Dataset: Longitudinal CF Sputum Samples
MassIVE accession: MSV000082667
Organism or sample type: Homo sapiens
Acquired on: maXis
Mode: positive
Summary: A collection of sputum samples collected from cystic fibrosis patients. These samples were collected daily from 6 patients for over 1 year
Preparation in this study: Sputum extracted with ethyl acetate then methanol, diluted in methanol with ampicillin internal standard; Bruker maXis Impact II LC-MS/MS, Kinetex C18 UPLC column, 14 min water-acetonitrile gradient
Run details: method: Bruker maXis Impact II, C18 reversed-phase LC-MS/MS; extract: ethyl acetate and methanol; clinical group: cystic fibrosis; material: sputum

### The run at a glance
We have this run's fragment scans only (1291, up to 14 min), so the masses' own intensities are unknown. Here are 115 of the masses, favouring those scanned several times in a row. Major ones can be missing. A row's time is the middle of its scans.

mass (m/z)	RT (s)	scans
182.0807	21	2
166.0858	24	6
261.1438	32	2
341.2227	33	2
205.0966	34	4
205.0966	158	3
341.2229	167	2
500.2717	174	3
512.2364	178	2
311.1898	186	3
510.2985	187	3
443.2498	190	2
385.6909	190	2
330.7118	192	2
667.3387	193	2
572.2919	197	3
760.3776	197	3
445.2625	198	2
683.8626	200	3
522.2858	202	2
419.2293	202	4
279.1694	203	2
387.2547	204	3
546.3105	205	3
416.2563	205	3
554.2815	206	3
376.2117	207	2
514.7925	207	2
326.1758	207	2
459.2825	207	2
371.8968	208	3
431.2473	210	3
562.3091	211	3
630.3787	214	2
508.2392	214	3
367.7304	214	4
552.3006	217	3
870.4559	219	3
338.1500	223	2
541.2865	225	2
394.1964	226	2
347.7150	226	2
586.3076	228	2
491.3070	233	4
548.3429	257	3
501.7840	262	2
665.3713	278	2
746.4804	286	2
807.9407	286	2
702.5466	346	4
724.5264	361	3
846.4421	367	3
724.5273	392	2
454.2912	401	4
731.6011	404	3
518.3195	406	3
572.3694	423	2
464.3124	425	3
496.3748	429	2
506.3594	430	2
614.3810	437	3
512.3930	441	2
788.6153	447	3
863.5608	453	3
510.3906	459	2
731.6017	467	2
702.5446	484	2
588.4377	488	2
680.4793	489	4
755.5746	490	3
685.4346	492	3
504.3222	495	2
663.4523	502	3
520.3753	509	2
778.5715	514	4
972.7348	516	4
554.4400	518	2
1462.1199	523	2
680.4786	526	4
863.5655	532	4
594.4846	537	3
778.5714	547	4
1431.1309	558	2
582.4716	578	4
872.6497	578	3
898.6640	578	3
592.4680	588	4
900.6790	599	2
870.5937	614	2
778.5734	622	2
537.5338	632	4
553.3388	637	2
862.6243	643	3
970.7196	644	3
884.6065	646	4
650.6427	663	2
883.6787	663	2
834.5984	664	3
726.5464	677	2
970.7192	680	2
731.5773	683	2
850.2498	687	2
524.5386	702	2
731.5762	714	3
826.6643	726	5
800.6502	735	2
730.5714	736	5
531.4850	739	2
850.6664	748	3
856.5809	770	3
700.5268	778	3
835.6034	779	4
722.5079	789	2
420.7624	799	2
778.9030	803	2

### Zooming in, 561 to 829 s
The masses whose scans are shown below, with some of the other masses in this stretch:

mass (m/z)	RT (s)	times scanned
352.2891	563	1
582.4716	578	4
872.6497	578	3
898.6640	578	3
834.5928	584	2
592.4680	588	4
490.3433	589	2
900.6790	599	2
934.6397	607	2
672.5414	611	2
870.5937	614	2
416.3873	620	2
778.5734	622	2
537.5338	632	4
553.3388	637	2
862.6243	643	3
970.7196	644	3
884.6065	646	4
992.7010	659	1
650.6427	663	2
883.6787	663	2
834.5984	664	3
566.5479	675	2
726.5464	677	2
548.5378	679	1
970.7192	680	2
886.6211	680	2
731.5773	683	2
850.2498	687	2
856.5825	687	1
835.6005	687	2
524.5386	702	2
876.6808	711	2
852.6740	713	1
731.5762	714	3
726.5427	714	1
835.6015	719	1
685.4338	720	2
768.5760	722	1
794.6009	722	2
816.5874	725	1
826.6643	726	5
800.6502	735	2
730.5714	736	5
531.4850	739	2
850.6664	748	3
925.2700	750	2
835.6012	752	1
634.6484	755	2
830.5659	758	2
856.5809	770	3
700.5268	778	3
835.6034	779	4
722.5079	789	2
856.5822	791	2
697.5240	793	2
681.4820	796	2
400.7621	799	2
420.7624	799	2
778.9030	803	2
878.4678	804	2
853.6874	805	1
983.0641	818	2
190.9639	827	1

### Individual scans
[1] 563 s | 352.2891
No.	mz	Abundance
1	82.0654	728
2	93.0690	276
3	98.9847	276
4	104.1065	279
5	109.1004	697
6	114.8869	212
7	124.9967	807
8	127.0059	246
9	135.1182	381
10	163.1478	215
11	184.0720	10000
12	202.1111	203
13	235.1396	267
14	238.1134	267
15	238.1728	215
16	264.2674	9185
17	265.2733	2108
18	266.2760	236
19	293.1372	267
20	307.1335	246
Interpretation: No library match. No formula scored well. By mass alone: 109.1004 C8H13+, 82.0654 C5H8N+.

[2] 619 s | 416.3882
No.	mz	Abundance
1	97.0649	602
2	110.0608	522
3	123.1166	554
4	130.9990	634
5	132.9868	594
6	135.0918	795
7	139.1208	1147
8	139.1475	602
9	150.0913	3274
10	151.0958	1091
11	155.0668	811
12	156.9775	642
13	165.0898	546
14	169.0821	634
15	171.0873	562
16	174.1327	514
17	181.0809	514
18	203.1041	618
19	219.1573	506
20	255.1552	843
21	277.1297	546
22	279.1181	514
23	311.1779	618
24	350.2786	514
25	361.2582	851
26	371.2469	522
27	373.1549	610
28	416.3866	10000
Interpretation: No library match. No formula scored well. By mass alone: 171.0873 C6H11N4O2+, 150.0913 C9H12NO+, 139.1475 C10H19+, 135.0918 C8H11N2+, 97.0649 C6H9O+.

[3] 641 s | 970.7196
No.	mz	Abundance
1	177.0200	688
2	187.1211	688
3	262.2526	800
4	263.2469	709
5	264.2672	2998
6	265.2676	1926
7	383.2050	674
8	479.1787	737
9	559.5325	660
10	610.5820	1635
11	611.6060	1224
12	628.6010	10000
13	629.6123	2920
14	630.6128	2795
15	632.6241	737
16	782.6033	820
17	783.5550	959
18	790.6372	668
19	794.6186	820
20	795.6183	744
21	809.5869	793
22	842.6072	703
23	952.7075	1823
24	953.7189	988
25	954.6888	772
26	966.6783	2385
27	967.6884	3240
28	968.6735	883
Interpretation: The ion is C54H100NO13+. A better scan would help confirm this.

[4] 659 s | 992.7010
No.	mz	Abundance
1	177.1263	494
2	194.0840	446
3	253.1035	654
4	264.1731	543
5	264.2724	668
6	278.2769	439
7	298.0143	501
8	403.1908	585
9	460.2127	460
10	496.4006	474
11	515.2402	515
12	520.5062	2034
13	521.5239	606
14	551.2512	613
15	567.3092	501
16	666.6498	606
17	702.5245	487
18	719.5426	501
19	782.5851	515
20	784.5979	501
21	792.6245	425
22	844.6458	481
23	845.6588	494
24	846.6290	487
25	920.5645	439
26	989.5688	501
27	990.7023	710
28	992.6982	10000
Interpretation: Tentative composition C54H99NNaO13+. This ion alone may not settle the call.

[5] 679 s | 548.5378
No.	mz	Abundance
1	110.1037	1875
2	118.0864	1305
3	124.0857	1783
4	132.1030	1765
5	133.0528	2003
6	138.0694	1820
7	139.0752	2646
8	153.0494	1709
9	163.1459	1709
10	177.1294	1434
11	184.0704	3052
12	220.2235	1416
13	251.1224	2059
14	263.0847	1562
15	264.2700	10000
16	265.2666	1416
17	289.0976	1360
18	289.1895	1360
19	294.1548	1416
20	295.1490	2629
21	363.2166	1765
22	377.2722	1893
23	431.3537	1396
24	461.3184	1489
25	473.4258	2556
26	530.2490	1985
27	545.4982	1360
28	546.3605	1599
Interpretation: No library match. No formula scored well. By mass alone: 139.0752 C8H11O2+, 118.0864 C5H12NO2+.

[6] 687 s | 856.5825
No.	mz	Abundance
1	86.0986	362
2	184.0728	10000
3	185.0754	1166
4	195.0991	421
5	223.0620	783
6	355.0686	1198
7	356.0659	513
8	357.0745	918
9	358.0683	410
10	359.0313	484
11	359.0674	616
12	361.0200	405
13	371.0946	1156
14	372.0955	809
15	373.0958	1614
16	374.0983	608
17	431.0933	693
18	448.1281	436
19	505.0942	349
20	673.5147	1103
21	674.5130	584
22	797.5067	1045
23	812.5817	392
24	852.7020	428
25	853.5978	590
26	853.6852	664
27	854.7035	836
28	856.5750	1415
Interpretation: C50H83NO8P+; most likely C50H82NO8P as [M+H]+. No structure assigned. Class: Glycerophospholipids.

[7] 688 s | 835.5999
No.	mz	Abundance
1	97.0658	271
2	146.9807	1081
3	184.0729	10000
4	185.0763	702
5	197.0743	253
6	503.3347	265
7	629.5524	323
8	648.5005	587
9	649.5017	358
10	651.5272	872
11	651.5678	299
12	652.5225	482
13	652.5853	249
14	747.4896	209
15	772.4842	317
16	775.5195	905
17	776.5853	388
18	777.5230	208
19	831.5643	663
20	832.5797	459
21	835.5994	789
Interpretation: Tentatively the lipid PC 40:6 (C48H84NO8P, [M+H]+). The selected precursor is its M+1 isotope peak.

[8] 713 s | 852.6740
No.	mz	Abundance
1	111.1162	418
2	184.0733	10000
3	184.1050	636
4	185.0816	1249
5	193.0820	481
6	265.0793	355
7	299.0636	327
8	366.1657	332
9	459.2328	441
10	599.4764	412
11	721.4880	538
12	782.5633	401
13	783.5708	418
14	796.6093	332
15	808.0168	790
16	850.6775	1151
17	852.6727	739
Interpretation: Tentatively the lipid PC O-42:5 (C50H92NO7P, [M+H]+). The selected precursor is its M+2 isotope peak.

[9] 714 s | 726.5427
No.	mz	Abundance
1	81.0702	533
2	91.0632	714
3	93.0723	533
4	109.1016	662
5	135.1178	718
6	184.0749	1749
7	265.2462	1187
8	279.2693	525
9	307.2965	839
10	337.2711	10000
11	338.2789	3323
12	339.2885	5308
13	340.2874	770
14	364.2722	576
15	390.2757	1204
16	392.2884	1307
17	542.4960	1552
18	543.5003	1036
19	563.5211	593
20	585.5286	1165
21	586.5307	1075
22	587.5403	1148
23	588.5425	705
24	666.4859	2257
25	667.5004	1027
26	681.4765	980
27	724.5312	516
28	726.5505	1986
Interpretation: The ion is C41H77NO7P+.

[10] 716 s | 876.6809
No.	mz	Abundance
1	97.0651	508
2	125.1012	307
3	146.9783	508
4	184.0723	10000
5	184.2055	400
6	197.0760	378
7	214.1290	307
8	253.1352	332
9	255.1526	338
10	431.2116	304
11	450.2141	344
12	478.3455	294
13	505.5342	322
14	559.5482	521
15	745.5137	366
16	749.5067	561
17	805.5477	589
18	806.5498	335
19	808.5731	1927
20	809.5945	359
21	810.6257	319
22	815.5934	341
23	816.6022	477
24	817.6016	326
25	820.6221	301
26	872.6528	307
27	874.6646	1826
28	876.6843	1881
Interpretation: Probably PC O-44:6, C52H94NO7P, as [M+H]+.

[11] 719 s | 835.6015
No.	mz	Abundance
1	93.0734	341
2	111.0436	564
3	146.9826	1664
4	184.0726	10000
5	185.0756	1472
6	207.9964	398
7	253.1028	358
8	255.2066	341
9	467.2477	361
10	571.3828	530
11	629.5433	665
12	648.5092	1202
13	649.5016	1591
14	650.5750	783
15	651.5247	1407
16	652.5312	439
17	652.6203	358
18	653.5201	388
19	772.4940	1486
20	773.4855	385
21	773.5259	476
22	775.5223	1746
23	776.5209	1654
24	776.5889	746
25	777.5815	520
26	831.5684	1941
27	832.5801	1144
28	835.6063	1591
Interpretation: Probably PC 40:6, C48H84NO8P, as [M+H]+. The selected precursor is its M+1 isotope peak.

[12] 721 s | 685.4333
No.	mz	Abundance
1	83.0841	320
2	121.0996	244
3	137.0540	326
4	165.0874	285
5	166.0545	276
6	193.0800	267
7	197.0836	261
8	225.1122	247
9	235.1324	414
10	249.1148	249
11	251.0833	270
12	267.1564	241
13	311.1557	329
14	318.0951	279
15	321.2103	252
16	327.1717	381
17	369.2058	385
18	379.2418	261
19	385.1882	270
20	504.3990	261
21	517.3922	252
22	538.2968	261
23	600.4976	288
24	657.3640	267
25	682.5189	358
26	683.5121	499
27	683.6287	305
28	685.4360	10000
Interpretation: Tentative composition C42H63NaO4P+. This ion alone may not settle the call.

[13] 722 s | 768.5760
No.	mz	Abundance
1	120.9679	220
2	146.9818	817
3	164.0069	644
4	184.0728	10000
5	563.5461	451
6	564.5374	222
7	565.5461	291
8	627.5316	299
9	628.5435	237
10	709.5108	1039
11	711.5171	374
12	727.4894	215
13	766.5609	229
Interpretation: Tentative composition C44H81NO7P+. The selected precursor is its M+2 isotope peak.

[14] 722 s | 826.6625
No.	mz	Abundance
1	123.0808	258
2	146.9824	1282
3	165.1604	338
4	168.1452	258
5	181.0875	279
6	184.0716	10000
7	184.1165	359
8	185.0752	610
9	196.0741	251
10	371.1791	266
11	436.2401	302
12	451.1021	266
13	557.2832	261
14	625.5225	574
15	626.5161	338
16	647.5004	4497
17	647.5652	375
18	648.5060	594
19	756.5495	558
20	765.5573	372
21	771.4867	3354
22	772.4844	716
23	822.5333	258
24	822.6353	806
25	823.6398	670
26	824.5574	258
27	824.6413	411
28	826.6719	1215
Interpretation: Tentative composition C48H93NO7P+. A better scan would help confirm this.

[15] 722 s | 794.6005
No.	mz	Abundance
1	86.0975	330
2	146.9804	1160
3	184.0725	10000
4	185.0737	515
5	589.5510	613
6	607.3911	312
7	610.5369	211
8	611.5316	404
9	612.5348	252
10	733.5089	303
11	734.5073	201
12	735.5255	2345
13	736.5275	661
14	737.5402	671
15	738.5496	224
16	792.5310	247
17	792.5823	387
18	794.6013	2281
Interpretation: C46H85NO7P+; most likely C46H84NO7P as [M+H]+. No structure assigned. Class: Glycerophospholipids. A better scan would help confirm this.

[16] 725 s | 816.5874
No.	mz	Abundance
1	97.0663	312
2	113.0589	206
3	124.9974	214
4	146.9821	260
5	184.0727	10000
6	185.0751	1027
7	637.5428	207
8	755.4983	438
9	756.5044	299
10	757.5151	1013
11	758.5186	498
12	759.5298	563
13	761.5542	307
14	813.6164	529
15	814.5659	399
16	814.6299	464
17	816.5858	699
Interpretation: C48H83NO7P+; most likely C48H82NO7P as [M+H]+. No structure assigned. Class: Glycerophospholipids.

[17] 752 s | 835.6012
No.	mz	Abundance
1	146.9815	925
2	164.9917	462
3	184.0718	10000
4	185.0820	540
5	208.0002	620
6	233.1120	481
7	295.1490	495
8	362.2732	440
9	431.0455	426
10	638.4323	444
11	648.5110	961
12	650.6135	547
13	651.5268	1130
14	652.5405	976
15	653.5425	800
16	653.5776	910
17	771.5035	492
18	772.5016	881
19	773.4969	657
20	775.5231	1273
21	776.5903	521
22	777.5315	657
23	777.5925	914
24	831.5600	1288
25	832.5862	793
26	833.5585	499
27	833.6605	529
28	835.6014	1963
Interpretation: Tentative composition C48H85NO8P+. Class: Glycerophospholipids. The selected precursor is its M+1 isotope peak.

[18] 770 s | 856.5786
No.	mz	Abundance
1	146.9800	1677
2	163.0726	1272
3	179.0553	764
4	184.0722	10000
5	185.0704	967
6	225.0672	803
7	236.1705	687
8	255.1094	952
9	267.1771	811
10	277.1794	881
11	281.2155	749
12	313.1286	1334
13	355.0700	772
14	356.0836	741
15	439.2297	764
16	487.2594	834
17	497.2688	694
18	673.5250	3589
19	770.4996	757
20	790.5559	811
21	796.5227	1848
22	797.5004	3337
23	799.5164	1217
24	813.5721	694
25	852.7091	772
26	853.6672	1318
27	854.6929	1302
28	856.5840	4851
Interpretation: Tentative composition C48H84NNaO8P+. This ion alone may not settle the call.

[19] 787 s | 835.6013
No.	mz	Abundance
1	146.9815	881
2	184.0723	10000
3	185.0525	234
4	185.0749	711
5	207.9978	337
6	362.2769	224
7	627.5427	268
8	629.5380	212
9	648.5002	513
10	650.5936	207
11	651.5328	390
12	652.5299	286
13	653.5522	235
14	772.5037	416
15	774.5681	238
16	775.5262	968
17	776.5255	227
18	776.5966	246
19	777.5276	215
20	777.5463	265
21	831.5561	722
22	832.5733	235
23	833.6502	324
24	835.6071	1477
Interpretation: Probably PC 40:6, C48H84NO8P, as [M+H]+. The selected precursor is its M+1 isotope peak.

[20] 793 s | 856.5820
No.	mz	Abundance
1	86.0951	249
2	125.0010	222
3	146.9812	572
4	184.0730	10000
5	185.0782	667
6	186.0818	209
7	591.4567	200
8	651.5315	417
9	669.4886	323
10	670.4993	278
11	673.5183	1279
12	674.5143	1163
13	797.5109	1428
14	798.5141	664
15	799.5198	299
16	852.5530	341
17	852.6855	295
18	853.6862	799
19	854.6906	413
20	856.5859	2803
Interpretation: Probably PC 42:9, C50H82NO8P, as [M+H]+.

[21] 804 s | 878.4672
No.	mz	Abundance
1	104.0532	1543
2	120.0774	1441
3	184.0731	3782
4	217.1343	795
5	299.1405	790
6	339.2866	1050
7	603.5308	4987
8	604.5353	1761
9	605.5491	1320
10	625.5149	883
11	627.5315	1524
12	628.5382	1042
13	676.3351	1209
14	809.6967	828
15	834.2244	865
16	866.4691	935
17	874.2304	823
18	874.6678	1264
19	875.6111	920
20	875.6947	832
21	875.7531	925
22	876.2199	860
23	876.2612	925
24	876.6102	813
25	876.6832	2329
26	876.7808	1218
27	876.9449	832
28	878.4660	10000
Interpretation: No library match. No formula scored well.

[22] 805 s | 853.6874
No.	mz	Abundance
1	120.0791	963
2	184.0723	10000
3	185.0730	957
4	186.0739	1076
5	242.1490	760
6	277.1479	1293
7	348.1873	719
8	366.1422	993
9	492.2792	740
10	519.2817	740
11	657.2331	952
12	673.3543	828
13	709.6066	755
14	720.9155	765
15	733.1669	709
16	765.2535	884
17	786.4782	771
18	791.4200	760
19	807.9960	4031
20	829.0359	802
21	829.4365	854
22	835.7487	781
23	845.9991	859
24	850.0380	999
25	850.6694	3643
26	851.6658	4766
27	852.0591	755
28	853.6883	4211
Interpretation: Tentative composition C50H95NO7P+. The selected precursor is its M+1 isotope peak.

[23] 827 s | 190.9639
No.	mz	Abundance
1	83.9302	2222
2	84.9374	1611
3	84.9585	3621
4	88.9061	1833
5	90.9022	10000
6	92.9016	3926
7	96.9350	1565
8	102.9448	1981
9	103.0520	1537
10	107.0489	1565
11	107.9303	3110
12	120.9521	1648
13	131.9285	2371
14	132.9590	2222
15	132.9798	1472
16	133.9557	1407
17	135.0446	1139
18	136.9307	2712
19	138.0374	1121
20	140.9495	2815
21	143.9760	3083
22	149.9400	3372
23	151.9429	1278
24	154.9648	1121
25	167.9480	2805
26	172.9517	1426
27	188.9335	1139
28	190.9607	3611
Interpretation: Reads as inorganic or metal-containing ion.

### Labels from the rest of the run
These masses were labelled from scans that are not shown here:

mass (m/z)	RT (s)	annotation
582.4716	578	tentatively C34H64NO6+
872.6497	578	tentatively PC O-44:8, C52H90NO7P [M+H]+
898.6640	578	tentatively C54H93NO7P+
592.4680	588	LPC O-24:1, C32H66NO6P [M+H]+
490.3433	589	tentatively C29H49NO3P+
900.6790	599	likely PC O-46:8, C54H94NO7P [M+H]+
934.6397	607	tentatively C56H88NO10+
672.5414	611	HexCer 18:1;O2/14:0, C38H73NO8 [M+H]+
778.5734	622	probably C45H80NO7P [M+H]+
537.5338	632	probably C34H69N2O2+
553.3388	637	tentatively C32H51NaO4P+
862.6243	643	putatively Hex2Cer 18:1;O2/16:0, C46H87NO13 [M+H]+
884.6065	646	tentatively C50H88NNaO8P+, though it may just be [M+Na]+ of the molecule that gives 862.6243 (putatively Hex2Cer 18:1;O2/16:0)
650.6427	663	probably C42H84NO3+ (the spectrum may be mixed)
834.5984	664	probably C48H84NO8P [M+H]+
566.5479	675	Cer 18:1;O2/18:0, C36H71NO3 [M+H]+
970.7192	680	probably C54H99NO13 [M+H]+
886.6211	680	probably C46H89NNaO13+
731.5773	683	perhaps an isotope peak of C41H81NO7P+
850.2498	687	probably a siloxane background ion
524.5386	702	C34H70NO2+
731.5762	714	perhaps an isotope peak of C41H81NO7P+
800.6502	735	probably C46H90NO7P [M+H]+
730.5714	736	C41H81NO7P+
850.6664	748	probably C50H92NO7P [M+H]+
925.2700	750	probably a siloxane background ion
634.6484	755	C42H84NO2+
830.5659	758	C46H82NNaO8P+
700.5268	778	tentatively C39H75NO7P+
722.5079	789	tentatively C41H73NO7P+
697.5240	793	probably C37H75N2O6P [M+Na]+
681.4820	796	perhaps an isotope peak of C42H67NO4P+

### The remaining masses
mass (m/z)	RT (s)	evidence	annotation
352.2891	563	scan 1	not assigned
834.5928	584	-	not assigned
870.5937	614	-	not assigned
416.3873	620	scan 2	not assigned
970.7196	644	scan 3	probably C54H100NO13+
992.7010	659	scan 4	tentatively C54H99NNaO13+
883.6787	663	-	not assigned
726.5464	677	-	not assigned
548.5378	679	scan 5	not assigned
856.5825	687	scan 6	probably C50H82NO8P [M+H]+
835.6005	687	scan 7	perhaps an isotope peak of C48H85NO8P+
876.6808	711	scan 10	likely PC O-44:6, C52H94NO7P [M+H]+
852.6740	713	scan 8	perhaps an isotope peak of C50H93NO7P+
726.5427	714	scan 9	probably C41H77NO7P+
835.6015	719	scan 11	perhaps an isotope peak of C48H85NO8P+
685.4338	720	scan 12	tentatively C42H63NaO4P+
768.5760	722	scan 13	perhaps an isotope peak of C44H81NO7P+
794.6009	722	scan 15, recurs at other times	probably C46H84NO7P [M+H]+ (perhaps background, or a peak's tail)
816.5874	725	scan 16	probably C48H82NO7P [M+H]+
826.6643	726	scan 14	tentatively C48H93NO7P+
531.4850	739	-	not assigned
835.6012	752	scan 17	perhaps an isotope peak of C48H85NO8P+
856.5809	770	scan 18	tentatively C48H84NNaO8P+
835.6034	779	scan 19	perhaps an isotope peak of C48H85NO8P+
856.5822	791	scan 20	likely PC 42:9, C50H82NO8P [M+H]+
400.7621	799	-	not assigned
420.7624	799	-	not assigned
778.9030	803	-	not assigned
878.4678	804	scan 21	not assigned
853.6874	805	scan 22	perhaps an isotope peak of C50H95NO7P+
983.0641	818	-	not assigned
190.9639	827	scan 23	probably an inorganic or metal-containing ion